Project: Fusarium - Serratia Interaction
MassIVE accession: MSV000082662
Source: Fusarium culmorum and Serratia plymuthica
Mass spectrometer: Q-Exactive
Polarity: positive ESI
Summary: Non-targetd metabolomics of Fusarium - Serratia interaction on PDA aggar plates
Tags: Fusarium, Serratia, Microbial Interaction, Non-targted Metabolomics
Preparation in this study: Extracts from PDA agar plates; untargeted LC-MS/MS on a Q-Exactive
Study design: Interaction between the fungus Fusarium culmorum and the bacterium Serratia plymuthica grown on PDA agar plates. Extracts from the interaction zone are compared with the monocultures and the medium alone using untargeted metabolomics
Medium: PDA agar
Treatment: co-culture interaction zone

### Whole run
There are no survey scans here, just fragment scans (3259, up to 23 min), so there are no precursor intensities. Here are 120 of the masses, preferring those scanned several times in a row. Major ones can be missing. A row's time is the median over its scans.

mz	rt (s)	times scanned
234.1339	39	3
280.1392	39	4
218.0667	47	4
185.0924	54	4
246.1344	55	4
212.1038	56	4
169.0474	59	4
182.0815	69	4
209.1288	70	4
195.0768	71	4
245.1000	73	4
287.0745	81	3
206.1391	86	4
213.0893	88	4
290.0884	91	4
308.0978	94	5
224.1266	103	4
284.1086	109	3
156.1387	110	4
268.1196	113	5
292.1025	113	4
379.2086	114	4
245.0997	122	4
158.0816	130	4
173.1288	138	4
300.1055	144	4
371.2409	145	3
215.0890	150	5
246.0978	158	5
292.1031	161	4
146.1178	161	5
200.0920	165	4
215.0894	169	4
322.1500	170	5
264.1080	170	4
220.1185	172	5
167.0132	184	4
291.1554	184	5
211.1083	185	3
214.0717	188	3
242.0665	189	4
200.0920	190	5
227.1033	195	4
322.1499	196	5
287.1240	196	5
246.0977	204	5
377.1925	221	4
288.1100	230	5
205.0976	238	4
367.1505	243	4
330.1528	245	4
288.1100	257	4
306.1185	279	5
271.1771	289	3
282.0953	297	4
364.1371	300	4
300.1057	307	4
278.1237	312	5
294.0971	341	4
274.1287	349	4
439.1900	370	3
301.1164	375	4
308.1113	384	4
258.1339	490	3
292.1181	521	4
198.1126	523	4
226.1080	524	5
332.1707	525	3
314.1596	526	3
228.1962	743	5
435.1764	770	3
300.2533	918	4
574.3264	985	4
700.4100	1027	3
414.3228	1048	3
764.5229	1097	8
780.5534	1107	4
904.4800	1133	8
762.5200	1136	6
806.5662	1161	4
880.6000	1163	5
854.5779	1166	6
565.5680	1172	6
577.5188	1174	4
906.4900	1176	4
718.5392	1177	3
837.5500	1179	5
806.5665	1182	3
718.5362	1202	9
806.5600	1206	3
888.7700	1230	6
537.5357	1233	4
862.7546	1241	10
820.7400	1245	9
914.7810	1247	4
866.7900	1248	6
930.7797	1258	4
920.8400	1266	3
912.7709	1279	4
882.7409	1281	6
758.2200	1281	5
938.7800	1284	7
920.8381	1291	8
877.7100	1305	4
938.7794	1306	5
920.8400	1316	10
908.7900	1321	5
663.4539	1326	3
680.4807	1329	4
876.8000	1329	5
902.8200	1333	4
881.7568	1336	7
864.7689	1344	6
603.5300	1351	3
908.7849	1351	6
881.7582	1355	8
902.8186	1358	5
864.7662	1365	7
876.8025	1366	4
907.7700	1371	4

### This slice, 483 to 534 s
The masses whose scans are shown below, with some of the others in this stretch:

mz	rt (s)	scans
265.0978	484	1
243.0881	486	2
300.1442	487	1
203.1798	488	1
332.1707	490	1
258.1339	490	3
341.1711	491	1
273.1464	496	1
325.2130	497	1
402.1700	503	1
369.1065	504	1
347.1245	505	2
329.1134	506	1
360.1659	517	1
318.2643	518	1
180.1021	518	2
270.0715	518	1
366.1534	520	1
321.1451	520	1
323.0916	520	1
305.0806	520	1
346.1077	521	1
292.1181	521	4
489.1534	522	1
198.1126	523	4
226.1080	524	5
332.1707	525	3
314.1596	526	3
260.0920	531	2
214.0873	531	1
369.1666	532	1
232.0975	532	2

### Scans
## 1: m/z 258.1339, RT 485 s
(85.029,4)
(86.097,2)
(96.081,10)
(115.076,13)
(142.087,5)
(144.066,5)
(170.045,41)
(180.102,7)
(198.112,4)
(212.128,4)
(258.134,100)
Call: Ion formula C12H20NO5+; adduct and structure open.
Assigned peaks:
85.029 C4H5O2+
86.097 C5H12N+
96.081 C6H10N+
115.076 C6H11O2+
142.087 C7H12NO2+
144.066 C6H10NO3+
170.045 C7H8NO4+
180.102 C10H14NO2+
198.112 C10H16NO3+
212.128 C11H18NO3+
258.134 C12H20NO5+ (precursor)

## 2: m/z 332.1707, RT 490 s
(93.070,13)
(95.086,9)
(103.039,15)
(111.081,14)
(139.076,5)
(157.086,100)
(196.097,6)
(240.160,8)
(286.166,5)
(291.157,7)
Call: Ion formula C15H26NO7+; adduct and structure open.
Assigned peaks:
93.070 C7H9+
95.086 C7H11+
103.039 C4H7O3+
111.081 C7H11O+
139.076 C8H11O2+
157.086 C8H13O3+
196.097 C10H14NO3+
240.160 C13H22NO3+
286.166 C14H24NO5+

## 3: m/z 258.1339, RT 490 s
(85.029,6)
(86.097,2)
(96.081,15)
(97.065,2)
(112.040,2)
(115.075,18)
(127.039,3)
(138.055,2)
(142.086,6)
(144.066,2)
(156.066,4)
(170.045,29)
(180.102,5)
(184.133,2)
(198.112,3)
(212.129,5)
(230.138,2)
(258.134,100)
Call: Ion formula C12H20NO5+; adduct and structure open.
Assigned peaks:
85.029 C4H5O2+
86.097 C5H12N+
96.081 C6H10N+
97.065 C6H9O+
112.040 C5H6NO2+
115.075 C6H11O2+
127.039 C6H7O3+
138.055 C7H8NO2+
142.086 C7H12NO2+
144.066 C6H10NO3+
156.066 C7H10NO3+
170.045 C7H8NO4+
180.102 C10H14NO2+
184.133 C10H18NO2+
198.112 C10H16NO3+
212.129 C11H18NO3+
230.138 C11H20NO4+
258.134 C12H20NO5+ (precursor)

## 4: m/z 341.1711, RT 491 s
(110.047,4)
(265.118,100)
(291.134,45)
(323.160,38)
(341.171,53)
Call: Likely formula C16H24N2O6 ([M+H]+, ion C16H25N2O6+).
Assigned peaks:
265.118 C13H17N2O4+
291.134 C15H19N2O4+
323.160 C16H23N2O5+
341.171 C16H25N2O6+ (precursor)

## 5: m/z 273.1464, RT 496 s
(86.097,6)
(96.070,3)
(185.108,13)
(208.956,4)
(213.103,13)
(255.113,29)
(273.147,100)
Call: Small ions: 86.097 C5H12N+.

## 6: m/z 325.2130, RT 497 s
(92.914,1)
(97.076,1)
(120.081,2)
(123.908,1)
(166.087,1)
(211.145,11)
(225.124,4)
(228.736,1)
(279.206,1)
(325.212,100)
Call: Likely formula C17H28N2O4 ([M+H]+, ion C17H29N2O4+).
Assigned peaks:
97.076 C5H9N2+
120.081 C8H10N+
166.087 C9H12NO2+
211.145 C11H19N2O2+
225.124 C11H17N2O3+
279.206 C16H27N2O2+
325.212 C17H29N2O4+ (precursor)

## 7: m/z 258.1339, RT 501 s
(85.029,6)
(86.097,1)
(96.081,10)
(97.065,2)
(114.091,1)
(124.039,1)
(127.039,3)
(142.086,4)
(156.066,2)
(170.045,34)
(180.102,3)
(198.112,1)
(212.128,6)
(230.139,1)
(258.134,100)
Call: Ion formula C12H20NO5+; adduct and structure open.
Assigned peaks:
85.029 C4H5O2+
86.097 C5H12N+
96.081 C6H10N+
97.065 C6H9O+
114.091 C6H12NO+
124.039 C6H6NO2+
127.039 C6H7O3+
142.086 C7H12NO2+
156.066 C7H10NO3+
170.045 C7H8NO4+
180.102 C10H14NO2+
198.112 C10H16NO3+
212.128 C11H18NO3+
230.139 C11H20NO4+
258.134 C12H20NO5+ (precursor)

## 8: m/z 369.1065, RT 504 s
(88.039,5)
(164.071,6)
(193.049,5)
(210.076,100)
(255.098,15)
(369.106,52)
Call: Likely formula C17H18N2O6 ([M+Na]+, ion C17H18N2NaO6+). Another ion of the same compound would help confirm this.
Assigned peaks:
88.039 C3H6NO2+
164.071 C9H10NO2+
193.049 C10H9O4+
210.076 C10H12NO4+
255.098 C11H15N2O5+
369.106 C17H18N2NaO6+ (precursor)

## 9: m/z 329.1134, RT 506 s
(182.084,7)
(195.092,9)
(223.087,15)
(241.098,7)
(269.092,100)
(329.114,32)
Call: Ion formula C17H17N2O5+; adduct and structure open.
Assigned peaks:
195.092 C13H11N2+
223.087 C14H11N2O+
241.098 C14H13N2O2+
269.092 C15H13N2O3+
329.114 C17H17N2O5+ (precursor)

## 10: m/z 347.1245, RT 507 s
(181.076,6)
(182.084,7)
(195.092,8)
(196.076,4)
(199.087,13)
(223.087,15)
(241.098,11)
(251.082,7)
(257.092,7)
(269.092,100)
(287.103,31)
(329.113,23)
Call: Appears at about the same time as scan 8, and together they fit one molecule, C17H18N2O6, as [M+Na]+ there and [M+H]+ here. The ion is then C17H19N2O6+.
Structure candidates for C17H18N2O6 [M+H]+, most likely first:
COC(=O)C(O)C(O)c1cc2c([nH]c3ccccc32)c(C(O)CO)n1 (in silico): 12%
something else: 88%
Assigned peaks:
181.076 C12H9N2+
195.092 C13H11N2+
196.076 C13H10NO+
199.087 C12H11N2O+
223.087 C14H11N2O+
241.098 C14H13N2O2+
251.082 C15H11N2O2+
257.092 C14H13N2O3+
269.092 C15H13N2O3+
287.103 C15H15N2O4+
329.113 C17H17N2O5+

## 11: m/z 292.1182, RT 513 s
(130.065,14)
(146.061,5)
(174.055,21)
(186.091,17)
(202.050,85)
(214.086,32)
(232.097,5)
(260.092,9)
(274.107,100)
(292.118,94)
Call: Likely formula C15H17NO5 ([M+H]+, ion C15H18NO5+).
Assigned peaks:
130.065 C9H8N+
146.061 C9H8NO+
174.055 C10H8NO2+
186.091 C12H12NO+
202.050 C11H8NO3+
214.086 C13H12NO2+
232.097 C13H14NO3+
260.092 C14H14NO4+
274.107 C15H16NO4+
292.118 C15H18NO5+ (precursor)

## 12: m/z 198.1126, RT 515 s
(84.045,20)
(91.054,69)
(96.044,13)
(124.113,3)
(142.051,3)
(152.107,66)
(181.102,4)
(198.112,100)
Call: Ion formula C10H16NO3+; adduct and structure open. Class: Carboxylic acids and derivatives. Possibly formed in the source.
Assigned peaks:
84.045 C4H6NO+
91.054 C7H7+
96.044 C5H6NO+
124.113 C8H14N+
142.051 C6H8NO3+
152.107 C9H14NO+
198.112 C10H16NO3+ (precursor)

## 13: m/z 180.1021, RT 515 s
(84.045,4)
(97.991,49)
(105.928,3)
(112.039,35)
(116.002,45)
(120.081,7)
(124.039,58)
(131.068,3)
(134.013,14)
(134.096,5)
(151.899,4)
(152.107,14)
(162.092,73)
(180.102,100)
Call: Ion formula C10H14NO2+; adduct and structure open. Possibly formed in the source.
Assigned peaks:
84.045 C4H6NO+
112.039 C5H6NO2+
120.081 C8H10N+
124.039 C6H6NO2+
134.096 C9H12N+
152.107 C9H14NO+
162.092 C10H12NO+
180.102 C10H14NO2+ (precursor)

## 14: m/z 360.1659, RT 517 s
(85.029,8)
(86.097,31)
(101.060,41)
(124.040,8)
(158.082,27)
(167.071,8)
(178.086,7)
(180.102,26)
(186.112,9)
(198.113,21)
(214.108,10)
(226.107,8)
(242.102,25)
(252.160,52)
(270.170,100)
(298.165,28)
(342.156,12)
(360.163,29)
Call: Ion formula C16H26NO8+; adduct and structure open.
Assigned peaks:
85.029 C4H5O2+
86.097 C5H12N+
101.060 C5H9O2+
124.040 C6H6NO2+
158.082 C7H12NO3+
167.071 C9H11O3+
178.086 C10H12NO2+
180.102 C10H14NO2+
186.112 C9H16NO3+
198.113 C10H16NO3+
214.108 C10H16NO4+
226.107 C11H16NO4+
242.102 C11H16NO5+
252.160 C14H22NO3+
270.170 C14H24NO4+
298.165 C15H24NO5+
342.156 C16H24NO7+
360.163 C16H26NO8+ (precursor)

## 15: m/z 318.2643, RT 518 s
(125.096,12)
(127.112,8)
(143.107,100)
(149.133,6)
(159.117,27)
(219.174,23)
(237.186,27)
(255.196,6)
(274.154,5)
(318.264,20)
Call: Tentative composition C17H36NO4+.
Assigned peaks:
125.096 C8H13O+
127.112 C8H15O+
143.107 C8H15O2+
149.133 C11H17+
159.117 C12H15+
219.174 C15H23O+
237.186 C15H25O2+
255.196 C15H27O3+
318.264 C17H36NO4+ (precursor)

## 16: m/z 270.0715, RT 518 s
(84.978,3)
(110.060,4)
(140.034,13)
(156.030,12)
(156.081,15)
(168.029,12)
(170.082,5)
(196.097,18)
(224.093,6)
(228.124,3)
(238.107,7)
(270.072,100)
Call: Small ions: 156.081 C11H10N+, 140.034 C6H6NO3+.

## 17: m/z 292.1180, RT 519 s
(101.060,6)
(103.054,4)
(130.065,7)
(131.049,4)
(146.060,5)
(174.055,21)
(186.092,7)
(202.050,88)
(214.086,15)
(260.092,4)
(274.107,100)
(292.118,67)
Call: Likely formula C15H17NO5 ([M+H]+, ion C15H18NO5+).
Assigned peaks:
101.060 C5H9O2+
103.054 C8H7+
130.065 C9H8N+
131.049 C9H7O+
146.060 C9H8NO+
174.055 C10H8NO2+
186.092 C12H12NO+
202.050 C11H8NO3+
214.086 C13H12NO2+
260.092 C14H14NO4+
274.107 C15H16NO4+
292.118 C15H18NO5+ (precursor)

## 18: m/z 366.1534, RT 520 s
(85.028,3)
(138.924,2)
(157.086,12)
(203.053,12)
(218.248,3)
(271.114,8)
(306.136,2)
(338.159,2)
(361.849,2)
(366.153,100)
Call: Neutral losses: CO to 338.159. Small ions: 85.028 C4H5O2+. Ranked ion formulas (unconfirmed): C16H25NNaO7+, score 0.18.

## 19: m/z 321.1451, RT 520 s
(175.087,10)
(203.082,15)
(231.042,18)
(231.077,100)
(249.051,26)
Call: Likely formula C16H20N2O5 ([M+H]+, ion C16H21N2O5+). Class: Carboxylic acids and derivatives.
Assigned peaks:
175.087 C10H11N2O+
203.082 C11H11N2O2+
231.077 C12H11N2O3+
249.051 C11H9N2O5+

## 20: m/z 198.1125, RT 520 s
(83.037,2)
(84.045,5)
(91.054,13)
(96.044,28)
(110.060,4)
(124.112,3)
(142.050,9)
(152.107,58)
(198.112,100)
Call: Ion formula C10H16NO3+; adduct and structure open. Possibly formed in the source.
Assigned peaks:
84.045 C4H6NO+
91.054 C7H7+
96.044 C5H6NO+
110.060 C6H8NO+
124.112 C8H14N+
142.050 C6H8NO3+
152.107 C9H14NO+
198.112 C10H16NO3+ (precursor)

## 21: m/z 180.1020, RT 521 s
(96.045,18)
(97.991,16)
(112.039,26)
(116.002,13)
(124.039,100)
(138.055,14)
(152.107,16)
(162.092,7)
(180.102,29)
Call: Ion formula C10H14NO2+; adduct and structure open. Possibly formed in the source.
Assigned peaks:
96.045 C5H6NO+
112.039 C5H6NO2+
124.039 C6H6NO2+
138.055 C7H8NO2+
152.107 C9H14NO+
162.092 C10H12NO+
180.102 C10H14NO2+ (precursor)

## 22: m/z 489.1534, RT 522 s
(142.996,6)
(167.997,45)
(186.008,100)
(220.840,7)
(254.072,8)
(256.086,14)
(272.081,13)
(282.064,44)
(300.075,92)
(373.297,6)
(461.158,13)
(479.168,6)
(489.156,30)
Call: Neutral losses: CO to 461.158. Ranked ion formulas (unconfirmed): C21H30O11P+, score 0.25.

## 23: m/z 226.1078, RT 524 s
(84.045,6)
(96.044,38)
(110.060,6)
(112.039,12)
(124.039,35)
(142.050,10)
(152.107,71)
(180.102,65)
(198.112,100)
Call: Likely formula C11H15NO4 ([M+H]+, ion C11H16NO4+). Class: Carboxylic acids and derivatives.
Structure candidates for C11H15NO4 [M+H]+, most likely first:
CC(C)CC(C(=O)O)N(C=O)c1ccco1 (in silico): 15%
something else: 85%
Assigned peaks:
84.045 C4H6NO+
96.044 C5H6NO+
110.060 C6H8NO+
112.039 C5H6NO2+
124.039 C6H6NO2+
142.050 C6H8NO3+
152.107 C9H14NO+
180.102 C10H14NO2+
198.112 C10H16NO3+

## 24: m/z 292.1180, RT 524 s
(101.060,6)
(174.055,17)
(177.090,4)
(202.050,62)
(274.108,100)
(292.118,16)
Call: Likely formula C15H17NO5 ([M+H]+, ion C15H18NO5+).
Assigned peaks:
101.060 C5H9O2+
174.055 C10H8NO2+
202.050 C11H8NO3+
274.108 C15H16NO4+
292.118 C15H18NO5+ (precursor)

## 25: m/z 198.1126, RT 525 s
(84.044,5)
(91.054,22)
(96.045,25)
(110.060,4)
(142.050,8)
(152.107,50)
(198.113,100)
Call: Ion formula C10H16NO3+; adduct and structure open. Class: Carboxylic acids and derivatives. Possibly formed in the source.
Assigned peaks:
84.044 C4H6NO+
91.054 C7H7+
96.045 C5H6NO+
110.060 C6H8NO+
142.050 C6H8NO3+
152.107 C9H14NO+
198.113 C10H16NO3+ (precursor)

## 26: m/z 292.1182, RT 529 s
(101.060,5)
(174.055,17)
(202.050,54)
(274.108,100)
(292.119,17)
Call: Likely formula C15H17NO5 ([M+H]+, ion C15H18NO5+).
Assigned peaks:
101.060 C5H9O2+
174.055 C10H8NO2+
202.050 C11H8NO3+
274.108 C15H16NO4+
292.119 C15H18NO5+ (precursor)

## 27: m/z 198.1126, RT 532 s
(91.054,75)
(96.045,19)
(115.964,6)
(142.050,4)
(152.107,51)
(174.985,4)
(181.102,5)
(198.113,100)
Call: Ion formula C10H16NO3+; adduct and structure open. Class: Carboxylic acids and derivatives. Possibly formed in the source.
Assigned peaks:
91.054 C7H7+
96.045 C5H6NO+
142.050 C6H8NO3+
152.107 C9H14NO+
198.113 C10H16NO3+ (precursor)

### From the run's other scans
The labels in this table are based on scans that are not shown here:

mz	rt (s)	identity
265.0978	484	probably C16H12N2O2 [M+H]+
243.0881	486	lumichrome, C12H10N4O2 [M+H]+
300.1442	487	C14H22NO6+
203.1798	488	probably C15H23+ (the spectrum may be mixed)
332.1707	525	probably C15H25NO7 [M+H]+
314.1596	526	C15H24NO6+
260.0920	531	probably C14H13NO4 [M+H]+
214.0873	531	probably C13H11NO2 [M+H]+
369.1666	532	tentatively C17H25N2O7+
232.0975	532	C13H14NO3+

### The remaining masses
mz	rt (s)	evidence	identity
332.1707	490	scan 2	C15H26NO7+
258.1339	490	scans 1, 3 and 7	C12H20NO5+
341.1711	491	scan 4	probably C16H24N2O6 [M+H]+
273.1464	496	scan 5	unknown
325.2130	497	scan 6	probably C17H28N2O4 [M+H]+
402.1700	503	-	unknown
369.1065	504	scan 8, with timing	probably [M+Na]+ of the molecule that gives 347.1245 (C17H18N2O6)
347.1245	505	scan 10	probably C17H18N2O6 [M+H]+
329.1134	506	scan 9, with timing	probably [M+H-H2O]+ of the molecule that gives 347.1245 (C17H18N2O6)
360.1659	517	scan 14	C16H26NO8+
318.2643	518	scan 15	tentatively C17H36NO4+
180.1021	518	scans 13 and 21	C10H14NO2+
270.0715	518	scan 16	unknown
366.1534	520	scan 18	unknown
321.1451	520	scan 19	probably C16H20N2O5 [M+H]+
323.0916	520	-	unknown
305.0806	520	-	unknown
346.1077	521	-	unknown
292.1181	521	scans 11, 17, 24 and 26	probably C15H17NO5 [M+H]+
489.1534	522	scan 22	unknown
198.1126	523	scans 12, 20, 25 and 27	C10H16NO3+
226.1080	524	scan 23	probably C11H15NO4 [M+H]+

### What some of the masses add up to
- At 505 s, 3 masses probably come from one molecule, C17H18N2O6: 347.1245 [M+H]+, 369.1065 [M+Na]+ and 329.1134 [M+H-H2O]+.